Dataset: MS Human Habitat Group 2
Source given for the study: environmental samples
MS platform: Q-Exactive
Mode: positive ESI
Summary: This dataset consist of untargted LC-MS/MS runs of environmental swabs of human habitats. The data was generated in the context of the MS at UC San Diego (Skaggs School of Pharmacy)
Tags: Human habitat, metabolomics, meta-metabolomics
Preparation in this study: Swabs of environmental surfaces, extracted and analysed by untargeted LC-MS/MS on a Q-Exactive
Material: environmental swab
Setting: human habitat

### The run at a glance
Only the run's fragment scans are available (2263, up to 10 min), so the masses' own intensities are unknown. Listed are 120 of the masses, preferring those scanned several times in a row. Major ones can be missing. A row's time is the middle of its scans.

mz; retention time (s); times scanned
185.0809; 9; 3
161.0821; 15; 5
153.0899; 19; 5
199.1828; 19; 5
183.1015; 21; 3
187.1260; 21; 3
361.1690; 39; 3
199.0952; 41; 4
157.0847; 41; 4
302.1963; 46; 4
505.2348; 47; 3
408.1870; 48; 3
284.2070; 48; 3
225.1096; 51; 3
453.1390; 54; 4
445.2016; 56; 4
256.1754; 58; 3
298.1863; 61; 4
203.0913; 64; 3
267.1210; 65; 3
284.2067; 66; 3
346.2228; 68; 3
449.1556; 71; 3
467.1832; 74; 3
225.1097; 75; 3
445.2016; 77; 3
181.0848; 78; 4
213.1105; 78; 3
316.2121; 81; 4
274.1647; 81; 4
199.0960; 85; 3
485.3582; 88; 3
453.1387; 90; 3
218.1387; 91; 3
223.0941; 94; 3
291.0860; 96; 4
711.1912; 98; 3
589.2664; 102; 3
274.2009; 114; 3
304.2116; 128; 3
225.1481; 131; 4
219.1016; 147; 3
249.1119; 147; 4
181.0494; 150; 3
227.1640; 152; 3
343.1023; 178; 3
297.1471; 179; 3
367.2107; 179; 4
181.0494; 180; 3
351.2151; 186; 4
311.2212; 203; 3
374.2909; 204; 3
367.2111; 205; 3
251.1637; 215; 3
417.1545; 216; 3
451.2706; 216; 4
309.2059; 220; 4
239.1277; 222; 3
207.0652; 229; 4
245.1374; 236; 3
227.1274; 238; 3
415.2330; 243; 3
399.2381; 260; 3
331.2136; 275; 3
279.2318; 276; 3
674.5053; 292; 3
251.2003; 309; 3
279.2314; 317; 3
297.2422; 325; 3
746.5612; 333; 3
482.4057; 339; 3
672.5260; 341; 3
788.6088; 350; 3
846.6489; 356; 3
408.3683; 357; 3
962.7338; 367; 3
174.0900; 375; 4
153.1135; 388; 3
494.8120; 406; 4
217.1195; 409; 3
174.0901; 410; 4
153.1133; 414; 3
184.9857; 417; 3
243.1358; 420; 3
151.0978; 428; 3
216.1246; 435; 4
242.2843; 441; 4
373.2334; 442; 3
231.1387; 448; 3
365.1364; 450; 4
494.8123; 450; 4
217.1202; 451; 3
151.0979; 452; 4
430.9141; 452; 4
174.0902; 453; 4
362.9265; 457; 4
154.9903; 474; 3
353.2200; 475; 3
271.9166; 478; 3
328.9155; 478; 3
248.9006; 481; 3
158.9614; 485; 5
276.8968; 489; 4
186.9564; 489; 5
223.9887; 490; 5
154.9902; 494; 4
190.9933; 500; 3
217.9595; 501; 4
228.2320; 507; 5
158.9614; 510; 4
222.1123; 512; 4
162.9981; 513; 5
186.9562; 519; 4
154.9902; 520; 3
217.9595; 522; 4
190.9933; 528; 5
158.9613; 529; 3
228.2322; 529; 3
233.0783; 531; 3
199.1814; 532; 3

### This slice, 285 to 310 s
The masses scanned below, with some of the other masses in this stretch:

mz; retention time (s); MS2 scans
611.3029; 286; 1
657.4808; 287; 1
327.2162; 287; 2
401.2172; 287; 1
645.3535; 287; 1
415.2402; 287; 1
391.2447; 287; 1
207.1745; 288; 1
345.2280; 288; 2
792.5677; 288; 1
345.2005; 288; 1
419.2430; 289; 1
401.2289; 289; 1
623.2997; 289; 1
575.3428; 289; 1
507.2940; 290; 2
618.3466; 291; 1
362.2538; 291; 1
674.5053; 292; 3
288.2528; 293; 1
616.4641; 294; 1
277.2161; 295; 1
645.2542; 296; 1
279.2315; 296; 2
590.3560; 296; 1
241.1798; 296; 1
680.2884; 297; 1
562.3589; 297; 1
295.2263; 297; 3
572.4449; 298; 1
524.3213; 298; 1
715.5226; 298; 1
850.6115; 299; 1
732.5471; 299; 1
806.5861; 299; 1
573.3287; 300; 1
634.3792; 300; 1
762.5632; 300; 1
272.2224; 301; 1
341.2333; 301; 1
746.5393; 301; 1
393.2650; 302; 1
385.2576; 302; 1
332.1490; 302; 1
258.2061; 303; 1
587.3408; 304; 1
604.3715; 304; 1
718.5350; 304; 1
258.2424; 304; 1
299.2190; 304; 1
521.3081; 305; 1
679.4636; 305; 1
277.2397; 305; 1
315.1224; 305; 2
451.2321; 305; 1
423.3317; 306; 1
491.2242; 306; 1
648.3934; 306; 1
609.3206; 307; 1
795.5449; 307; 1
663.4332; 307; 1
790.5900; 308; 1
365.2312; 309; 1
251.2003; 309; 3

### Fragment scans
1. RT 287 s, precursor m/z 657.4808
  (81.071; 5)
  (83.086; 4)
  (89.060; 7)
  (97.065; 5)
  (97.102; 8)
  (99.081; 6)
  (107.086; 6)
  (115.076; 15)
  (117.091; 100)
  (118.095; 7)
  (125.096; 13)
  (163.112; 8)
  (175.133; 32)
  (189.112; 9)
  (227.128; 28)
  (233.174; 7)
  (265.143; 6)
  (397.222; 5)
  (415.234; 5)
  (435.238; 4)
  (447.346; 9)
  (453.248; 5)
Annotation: Tentative composition C33H69O12+. Another ion of the same compound would help confirm this.

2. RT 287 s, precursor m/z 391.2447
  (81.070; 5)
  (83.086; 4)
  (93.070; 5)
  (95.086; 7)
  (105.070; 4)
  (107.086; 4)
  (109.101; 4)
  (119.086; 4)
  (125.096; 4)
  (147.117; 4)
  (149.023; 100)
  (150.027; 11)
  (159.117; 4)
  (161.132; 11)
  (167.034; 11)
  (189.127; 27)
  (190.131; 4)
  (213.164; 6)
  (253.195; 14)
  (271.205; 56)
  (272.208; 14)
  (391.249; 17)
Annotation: Low-mass fragments fit 161.132 C12H17+, 149.023 C8H5O3+, 95.086 C7H11+. No formula scored well. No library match.

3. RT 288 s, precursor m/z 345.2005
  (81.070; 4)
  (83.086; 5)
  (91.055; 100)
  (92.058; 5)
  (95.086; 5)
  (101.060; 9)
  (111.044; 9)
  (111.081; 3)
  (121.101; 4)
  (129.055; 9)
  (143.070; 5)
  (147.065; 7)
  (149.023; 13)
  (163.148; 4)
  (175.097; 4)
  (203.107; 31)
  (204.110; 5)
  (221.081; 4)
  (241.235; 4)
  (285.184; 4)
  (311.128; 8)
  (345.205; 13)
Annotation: Low-mass fragments fit 129.055 C6H9O3+, 111.044 C6H7O2+, 101.060 C5H9O2+, 91.055 C7H7+. No formula scored well. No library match.

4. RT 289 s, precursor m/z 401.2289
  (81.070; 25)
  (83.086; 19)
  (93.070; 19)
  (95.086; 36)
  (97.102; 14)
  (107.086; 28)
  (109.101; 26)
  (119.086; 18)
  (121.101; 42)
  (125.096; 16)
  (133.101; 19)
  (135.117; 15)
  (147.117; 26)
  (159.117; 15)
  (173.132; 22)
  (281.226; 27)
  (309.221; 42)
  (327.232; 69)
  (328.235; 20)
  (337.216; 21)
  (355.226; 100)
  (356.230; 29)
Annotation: Low-mass fragments fit 147.117 C11H15+, 121.101 C9H13+, 109.101 C8H13+, 107.086 C8H11+, 95.086 C7H11+. No formula scored well. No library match.

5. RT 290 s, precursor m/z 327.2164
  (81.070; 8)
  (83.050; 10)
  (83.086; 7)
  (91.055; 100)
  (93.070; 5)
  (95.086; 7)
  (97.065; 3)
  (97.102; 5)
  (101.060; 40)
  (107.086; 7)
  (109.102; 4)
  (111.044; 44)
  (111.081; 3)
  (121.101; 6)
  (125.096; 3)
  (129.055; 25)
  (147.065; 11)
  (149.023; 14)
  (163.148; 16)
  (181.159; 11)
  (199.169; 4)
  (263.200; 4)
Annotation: Tentative composition C18H31O5+.

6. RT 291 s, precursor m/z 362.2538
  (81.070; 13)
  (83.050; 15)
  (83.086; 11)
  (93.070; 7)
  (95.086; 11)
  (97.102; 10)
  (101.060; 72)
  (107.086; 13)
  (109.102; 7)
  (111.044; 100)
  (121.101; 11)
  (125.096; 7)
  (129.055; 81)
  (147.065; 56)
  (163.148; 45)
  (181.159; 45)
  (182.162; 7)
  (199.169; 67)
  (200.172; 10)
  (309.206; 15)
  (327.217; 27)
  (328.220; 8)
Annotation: Ion C18H36NO6+, likely [M+NH4]+ of C18H32O6; structure open.
Ranked candidates for C18H32O6 [M+NH4]+:
0.12 O=C(O)CCCCCCCCCCCOC(=O)CCCCC(=O)O (in silico)
0.88 none of these

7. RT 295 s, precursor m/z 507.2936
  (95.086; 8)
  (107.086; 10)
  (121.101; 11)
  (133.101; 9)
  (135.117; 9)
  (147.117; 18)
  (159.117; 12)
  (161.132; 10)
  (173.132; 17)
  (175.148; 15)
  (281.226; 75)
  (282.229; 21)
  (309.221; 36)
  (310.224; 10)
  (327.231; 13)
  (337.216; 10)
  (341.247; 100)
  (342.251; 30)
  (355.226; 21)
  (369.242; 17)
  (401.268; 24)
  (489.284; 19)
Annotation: Precursor loses H2O to 489.284, C6H12O6 to 327.231. Low-mass fragments fit 173.132 C13H17+, 159.117 C12H15+, 147.117 C11H15+, 121.101 C9H13+, 107.086 C8H11+. No formula scored well. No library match.

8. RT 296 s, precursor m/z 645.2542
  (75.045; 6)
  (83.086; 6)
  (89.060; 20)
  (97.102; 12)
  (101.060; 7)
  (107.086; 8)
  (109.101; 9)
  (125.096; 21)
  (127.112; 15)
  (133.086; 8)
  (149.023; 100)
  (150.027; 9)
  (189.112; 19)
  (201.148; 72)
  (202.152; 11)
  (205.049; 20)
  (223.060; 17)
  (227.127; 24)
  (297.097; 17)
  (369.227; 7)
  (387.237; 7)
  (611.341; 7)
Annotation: Low-mass fragments fit 149.023 C8H5O3+, 127.112 C8H15O+, 125.096 C8H13O+, 97.102 C7H13+, 89.060 C4H9O2+. No formula scored well. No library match.

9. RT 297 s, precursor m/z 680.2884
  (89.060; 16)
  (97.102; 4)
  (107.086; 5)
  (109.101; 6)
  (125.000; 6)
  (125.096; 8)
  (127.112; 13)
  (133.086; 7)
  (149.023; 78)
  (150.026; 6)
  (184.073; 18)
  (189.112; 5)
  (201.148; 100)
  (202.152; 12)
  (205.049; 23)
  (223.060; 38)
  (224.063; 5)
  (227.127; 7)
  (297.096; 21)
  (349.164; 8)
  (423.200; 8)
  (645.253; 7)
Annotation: Low-mass fragments fit 149.023 C8H5O3+, 133.086 C6H13O3+, 127.112 C8H15O+, 125.096 C8H13O+, 89.060 C4H9O2+. No formula scored well. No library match.

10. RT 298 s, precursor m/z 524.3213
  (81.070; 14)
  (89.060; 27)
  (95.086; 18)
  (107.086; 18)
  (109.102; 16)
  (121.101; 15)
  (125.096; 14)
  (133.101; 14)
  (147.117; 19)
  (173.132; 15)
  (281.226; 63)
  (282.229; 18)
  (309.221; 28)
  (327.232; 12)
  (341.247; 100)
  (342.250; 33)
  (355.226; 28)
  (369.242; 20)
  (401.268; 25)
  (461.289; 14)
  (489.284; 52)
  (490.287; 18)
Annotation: Precursor loses H2O + NH3 to 489.284. Tentative composition C28H46NO8+.

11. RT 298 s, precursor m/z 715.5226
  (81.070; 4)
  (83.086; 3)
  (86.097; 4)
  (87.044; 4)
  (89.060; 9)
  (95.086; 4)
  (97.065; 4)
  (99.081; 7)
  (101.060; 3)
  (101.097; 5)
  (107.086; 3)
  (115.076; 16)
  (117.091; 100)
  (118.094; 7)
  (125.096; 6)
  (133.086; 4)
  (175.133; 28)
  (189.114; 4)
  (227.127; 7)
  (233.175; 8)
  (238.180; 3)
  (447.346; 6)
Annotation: Low-mass fragments fit 125.096 C8H13O+, 117.091 C6H13O2+, 115.076 C6H11O2+, 99.081 C6H11O+, 89.060 C4H9O2+. No formula scored well. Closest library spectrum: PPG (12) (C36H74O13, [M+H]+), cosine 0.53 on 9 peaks; too weak to name it.

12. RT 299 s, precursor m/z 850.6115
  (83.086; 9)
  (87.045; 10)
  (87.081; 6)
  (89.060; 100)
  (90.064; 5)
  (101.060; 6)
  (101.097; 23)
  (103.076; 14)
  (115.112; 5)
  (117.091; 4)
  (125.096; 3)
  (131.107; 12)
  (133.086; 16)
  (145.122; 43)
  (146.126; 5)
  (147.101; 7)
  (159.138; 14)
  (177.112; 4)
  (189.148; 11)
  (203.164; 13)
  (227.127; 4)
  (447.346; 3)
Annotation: Tentative composition C41H88NO16+.
Ranked candidates for C41H84O16 [M+NH4]+:
0.19 CCCCOCCOCCOCCOCC(C)OCC(C)OCC(C)OCC(C)OCC(C)OCC(C)OCC(C)OCCOCCOCCOCCOCCO
0.81 none of these

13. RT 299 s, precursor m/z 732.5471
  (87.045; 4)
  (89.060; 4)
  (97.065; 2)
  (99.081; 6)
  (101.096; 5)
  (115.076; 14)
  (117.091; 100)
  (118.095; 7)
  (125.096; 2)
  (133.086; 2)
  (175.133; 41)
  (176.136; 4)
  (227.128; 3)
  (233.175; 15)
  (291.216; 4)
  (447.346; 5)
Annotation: Tentatively PPG (12), CC(O)COC(C)COC(C)COC(C)COC(C)COC(C)COC(C)COC(C)COC(C)COC(C)COC(C)COC(C)CO (C36H74O13, [M+NH4]+).
Ranked candidates for C36H74O13 [M+NH4]+:
0.70 PPG (12), CC(O)COC(C)COC(C)COC(C)COC(C)COC(C)COC(C)COC(C)COC(C)COC(C)COC(C)COC(C)CO
0.05 OCCCOCCCOCCCOCCCOCCCOCCCOCCCOCCCOCCCOCCCOCCCOCCCO
0.25 none of these

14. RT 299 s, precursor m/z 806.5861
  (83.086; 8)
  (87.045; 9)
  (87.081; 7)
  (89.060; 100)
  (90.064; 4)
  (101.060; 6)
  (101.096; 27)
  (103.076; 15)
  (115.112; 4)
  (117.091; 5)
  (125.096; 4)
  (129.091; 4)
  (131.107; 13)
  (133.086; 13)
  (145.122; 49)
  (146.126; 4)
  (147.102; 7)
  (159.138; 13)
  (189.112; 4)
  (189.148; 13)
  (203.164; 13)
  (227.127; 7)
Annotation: Low-mass fragments fit 159.138 C9H19O2+, 145.122 C8H17O2+, 103.076 C5H11O2+, 101.096 C6H13O+, 89.060 C4H9O2+. No formula scored well. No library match.

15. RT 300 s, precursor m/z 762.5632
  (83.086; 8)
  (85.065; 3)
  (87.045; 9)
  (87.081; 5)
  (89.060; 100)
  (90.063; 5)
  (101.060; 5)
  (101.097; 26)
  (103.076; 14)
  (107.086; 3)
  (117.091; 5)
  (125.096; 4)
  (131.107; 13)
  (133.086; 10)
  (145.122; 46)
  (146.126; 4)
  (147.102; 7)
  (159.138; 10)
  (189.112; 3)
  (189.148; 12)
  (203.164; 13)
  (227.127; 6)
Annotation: Low-mass fragments fit 145.122 C8H17O2+, 131.107 C7H15O2+, 103.076 C5H11O2+, 101.097 C6H13O+, 89.060 C4H9O2+. No formula scored well. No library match.

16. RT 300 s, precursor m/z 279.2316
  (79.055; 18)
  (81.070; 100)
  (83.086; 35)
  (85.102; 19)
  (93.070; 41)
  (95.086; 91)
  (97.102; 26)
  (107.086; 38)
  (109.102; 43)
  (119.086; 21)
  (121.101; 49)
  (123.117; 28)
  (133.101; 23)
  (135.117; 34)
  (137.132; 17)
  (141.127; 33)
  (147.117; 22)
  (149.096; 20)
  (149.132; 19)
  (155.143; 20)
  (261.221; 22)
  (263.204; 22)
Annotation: Ion formula C18H31O2+; adduct and structure open.

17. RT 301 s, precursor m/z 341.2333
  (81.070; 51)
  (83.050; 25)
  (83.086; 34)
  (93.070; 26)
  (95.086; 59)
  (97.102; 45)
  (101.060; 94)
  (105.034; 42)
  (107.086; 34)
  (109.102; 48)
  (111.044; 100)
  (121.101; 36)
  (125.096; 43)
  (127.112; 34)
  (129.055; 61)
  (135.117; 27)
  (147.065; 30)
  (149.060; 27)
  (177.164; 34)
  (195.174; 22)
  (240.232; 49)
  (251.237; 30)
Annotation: Low-mass fragments fit 129.055 C6H9O3+, 111.044 C6H7O2+, 101.060 C5H9O2+, 95.086 C7H11+, 81.070 C6H9+. No formula scored well. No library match. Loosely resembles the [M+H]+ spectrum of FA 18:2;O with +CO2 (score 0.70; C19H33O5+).

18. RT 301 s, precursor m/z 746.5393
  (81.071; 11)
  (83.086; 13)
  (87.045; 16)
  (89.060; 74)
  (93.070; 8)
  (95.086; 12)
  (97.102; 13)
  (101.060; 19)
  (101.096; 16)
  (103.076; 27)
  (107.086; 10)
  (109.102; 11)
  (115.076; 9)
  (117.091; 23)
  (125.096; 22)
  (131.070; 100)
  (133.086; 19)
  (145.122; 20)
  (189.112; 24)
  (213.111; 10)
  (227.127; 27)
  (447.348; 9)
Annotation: Low-mass fragments fit 131.070 C6H11O3+, 125.096 C8H13O+, 117.091 C6H13O2+, 103.076 C5H11O2+, 89.060 C4H9O2+. No formula scored well. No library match.

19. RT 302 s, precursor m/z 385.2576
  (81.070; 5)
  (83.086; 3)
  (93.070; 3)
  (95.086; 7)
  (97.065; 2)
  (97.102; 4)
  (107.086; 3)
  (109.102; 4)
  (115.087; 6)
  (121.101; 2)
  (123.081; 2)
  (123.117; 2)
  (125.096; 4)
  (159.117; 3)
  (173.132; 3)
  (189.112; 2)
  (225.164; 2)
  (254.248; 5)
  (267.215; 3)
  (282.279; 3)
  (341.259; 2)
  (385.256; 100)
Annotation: Low-mass fragments fit 115.087 C5H11N2O+, 109.102 C8H13+, 97.102 C7H13+, 95.086 C7H11+, 81.070 C6H9+. No formula scored well. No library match.

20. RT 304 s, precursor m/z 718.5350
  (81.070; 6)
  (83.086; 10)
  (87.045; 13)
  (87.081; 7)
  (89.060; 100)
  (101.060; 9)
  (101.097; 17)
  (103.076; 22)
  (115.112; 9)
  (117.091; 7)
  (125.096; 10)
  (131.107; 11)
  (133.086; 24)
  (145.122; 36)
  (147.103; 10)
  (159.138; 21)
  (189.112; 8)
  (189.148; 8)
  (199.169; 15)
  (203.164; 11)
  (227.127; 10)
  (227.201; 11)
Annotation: Low-mass fragments fit 159.138 C9H19O2+, 145.122 C8H17O2+, 133.086 C6H13O3+, 103.076 C5H11O2+, 89.060 C4H9O2+. No formula scored well. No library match.

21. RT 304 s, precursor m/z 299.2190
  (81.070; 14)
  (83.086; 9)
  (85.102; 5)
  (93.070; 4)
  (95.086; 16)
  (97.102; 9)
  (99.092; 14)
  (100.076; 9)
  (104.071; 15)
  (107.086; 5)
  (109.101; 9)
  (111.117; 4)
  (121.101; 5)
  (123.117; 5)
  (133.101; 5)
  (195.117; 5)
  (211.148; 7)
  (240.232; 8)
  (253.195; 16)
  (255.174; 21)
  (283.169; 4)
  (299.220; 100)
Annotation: Ion formula C15H32NaO4+; adduct and structure open. Another ion of the same compound would help confirm this.

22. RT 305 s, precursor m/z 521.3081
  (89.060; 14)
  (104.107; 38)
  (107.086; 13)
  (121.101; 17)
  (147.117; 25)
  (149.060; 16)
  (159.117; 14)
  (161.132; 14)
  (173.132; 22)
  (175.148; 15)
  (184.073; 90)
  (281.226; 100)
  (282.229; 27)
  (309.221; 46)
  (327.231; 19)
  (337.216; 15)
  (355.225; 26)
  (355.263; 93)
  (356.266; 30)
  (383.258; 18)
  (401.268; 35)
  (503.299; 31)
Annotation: Precursor loses H2O to 503.299. Low-mass fragments fit 173.132 C13H17+, 147.117 C11H15+, 121.101 C9H13+, 104.107 C5H14NO+, 89.060 C4H9O2+. No formula scored well. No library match.

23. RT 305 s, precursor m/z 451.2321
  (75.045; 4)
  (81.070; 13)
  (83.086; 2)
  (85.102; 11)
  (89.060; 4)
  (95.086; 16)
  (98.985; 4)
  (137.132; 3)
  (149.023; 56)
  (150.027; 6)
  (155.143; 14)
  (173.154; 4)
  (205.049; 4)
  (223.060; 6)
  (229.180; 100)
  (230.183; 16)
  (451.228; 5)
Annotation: Low-mass fragments fit 155.143 C10H19O+, 149.023 C8H5O3+, 95.086 C7H11+, 85.102 C6H13+, 81.070 C6H9+. Formula candidates: C24H35O8+ 0.82. If right, neutral C24H34O8, [M+H]+. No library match.

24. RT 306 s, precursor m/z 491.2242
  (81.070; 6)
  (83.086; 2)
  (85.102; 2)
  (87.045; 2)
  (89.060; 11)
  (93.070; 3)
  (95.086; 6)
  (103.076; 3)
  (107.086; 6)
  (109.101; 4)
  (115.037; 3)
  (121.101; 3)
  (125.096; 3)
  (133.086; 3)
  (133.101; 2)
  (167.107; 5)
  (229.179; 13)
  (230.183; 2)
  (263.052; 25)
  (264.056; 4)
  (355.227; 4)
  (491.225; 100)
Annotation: Low-mass fragments fit 109.101 C8H13+, 107.086 C8H11+, 95.086 C7H11+, 89.060 C4H9O2+, 81.070 C6H9+. No formula scored well. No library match.

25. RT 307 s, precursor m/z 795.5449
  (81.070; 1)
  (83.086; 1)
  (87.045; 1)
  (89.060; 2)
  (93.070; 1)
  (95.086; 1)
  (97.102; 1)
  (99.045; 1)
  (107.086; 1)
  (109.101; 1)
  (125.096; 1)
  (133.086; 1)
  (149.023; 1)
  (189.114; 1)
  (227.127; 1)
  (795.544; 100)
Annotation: Tentative composition C40H76N4NaO10+. Another ion of the same compound would help confirm this.

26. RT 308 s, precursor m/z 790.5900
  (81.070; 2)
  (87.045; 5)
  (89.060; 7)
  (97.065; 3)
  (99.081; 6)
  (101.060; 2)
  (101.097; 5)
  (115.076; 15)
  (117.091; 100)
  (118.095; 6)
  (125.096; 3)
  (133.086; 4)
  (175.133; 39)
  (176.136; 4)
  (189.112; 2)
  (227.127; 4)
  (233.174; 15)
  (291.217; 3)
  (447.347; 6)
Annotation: [M+NH4]+ of C39H80O14, probably CC(O)COC(C)COC(C)COC(C)COC(C)COC(C)COC(C)COC(C)COC(C)COC(C)COC(C)COC(C)COC(C)CO. Class: Organooxygen compounds.
Ranked candidates for C39H80O14 [M+NH4]+:
0.75 CC(O)COC(C)COC(C)COC(C)COC(C)COC(C)COC(C)COC(C)COC(C)COC(C)COC(C)COC(C)COC(C)CO
0.25 none of these

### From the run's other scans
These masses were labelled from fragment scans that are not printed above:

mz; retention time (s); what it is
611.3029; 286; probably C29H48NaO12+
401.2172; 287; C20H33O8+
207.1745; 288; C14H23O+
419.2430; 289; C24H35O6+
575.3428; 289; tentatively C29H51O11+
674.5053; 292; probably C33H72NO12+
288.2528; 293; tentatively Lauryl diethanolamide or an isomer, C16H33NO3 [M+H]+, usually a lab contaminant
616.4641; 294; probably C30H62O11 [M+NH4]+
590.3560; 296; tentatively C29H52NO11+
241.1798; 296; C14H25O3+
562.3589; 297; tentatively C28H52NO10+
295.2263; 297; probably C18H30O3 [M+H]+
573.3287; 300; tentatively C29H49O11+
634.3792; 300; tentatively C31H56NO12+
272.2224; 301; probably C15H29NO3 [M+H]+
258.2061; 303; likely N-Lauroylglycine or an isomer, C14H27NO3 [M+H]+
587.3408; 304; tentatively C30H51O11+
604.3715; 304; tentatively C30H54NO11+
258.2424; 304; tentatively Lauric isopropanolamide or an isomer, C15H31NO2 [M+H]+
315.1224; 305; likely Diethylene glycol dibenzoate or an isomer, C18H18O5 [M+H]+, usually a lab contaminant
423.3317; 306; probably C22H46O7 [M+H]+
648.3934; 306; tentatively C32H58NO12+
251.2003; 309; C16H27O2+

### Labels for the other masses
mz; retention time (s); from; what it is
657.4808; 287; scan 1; tentatively C33H69O12+
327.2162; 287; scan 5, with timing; probably [M+H-H2O]+ of the molecule that gives 362.2538 (C18H32O6)
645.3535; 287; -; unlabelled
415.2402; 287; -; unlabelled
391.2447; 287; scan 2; unlabelled
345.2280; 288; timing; probably [M+H]+ of the molecule that gives 362.2538 (C18H32O6)
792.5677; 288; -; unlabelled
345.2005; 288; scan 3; unlabelled
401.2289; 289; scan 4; unlabelled
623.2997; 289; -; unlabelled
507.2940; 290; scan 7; unlabelled
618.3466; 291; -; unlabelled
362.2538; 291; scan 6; probably C18H32O6 [M+NH4]+
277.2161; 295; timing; probably [M+H-H2O]+ of the molecule that gives 295.2263 (C18H30O3)
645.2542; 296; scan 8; unlabelled
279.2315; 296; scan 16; C18H31O2+
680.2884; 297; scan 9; unlabelled
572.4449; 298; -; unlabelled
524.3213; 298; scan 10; tentatively C28H46NO8+
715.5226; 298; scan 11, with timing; probably [M+H]+ of the molecule that gives 732.5471 (tentatively PPG (12)), usually a lab contaminant
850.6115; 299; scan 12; tentatively C41H88NO16+
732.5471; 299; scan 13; tentatively PPG (12), C36H74O13 [M+NH4]+, usually a lab contaminant
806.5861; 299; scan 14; unlabelled
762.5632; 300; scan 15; unlabelled
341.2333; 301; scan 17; unlabelled
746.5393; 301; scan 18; unlabelled
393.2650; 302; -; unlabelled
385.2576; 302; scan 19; unlabelled
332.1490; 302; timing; probably [M+NH4]+ of the molecule that gives 315.1224 (likely Diethylene glycol dibenzoate or an isomer), usually a lab contaminant
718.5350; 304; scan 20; unlabelled
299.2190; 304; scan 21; probably C15H32NaO4+
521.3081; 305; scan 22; unlabelled
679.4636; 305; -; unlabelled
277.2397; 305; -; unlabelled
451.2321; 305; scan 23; unlabelled
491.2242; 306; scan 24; unlabelled
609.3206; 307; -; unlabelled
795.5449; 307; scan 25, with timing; tentatively C40H76N4NaO10+, though it may just be [M+Na]+ of the molecule that gives 790.5900 (C39H80O14), usually a lab contaminant
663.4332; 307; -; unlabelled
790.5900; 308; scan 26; likely CC(O)COC(C)COC(C)COC(C)COC(C)COC(C)COC(C)COC(C)COC(C)COC(C)COC(C)COC(C)COC(C)CO, C39H80O14 [M+NH4]+, usually a lab contaminant
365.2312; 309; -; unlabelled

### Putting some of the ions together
- At 291 s, 3 masses probably come from one molecule, C18H32O6: 362.2538 [M+NH4]+, 345.2280 [M+H]+ and 327.2162 [M+H-H2O]+.
- At 297 s, 2 masses probably come from one molecule, C18H30O3: 295.2263 [M+H]+ and 277.2161 [M+H-H2O]+.
- At 299 s, 2 masses probably come from one molecule, tentatively PPG (12) (C36H74O13), usually a lab contaminant: 732.5471 [M+NH4]+ and 715.5226 [M+H]+.
- At 305 s, 2 masses probably come from one molecule, likely Diethylene glycol dibenzoate or an isomer (C18H18O5), usually a lab contaminant: 315.1224 [M+H]+ and 332.1490 [M+NH4]+.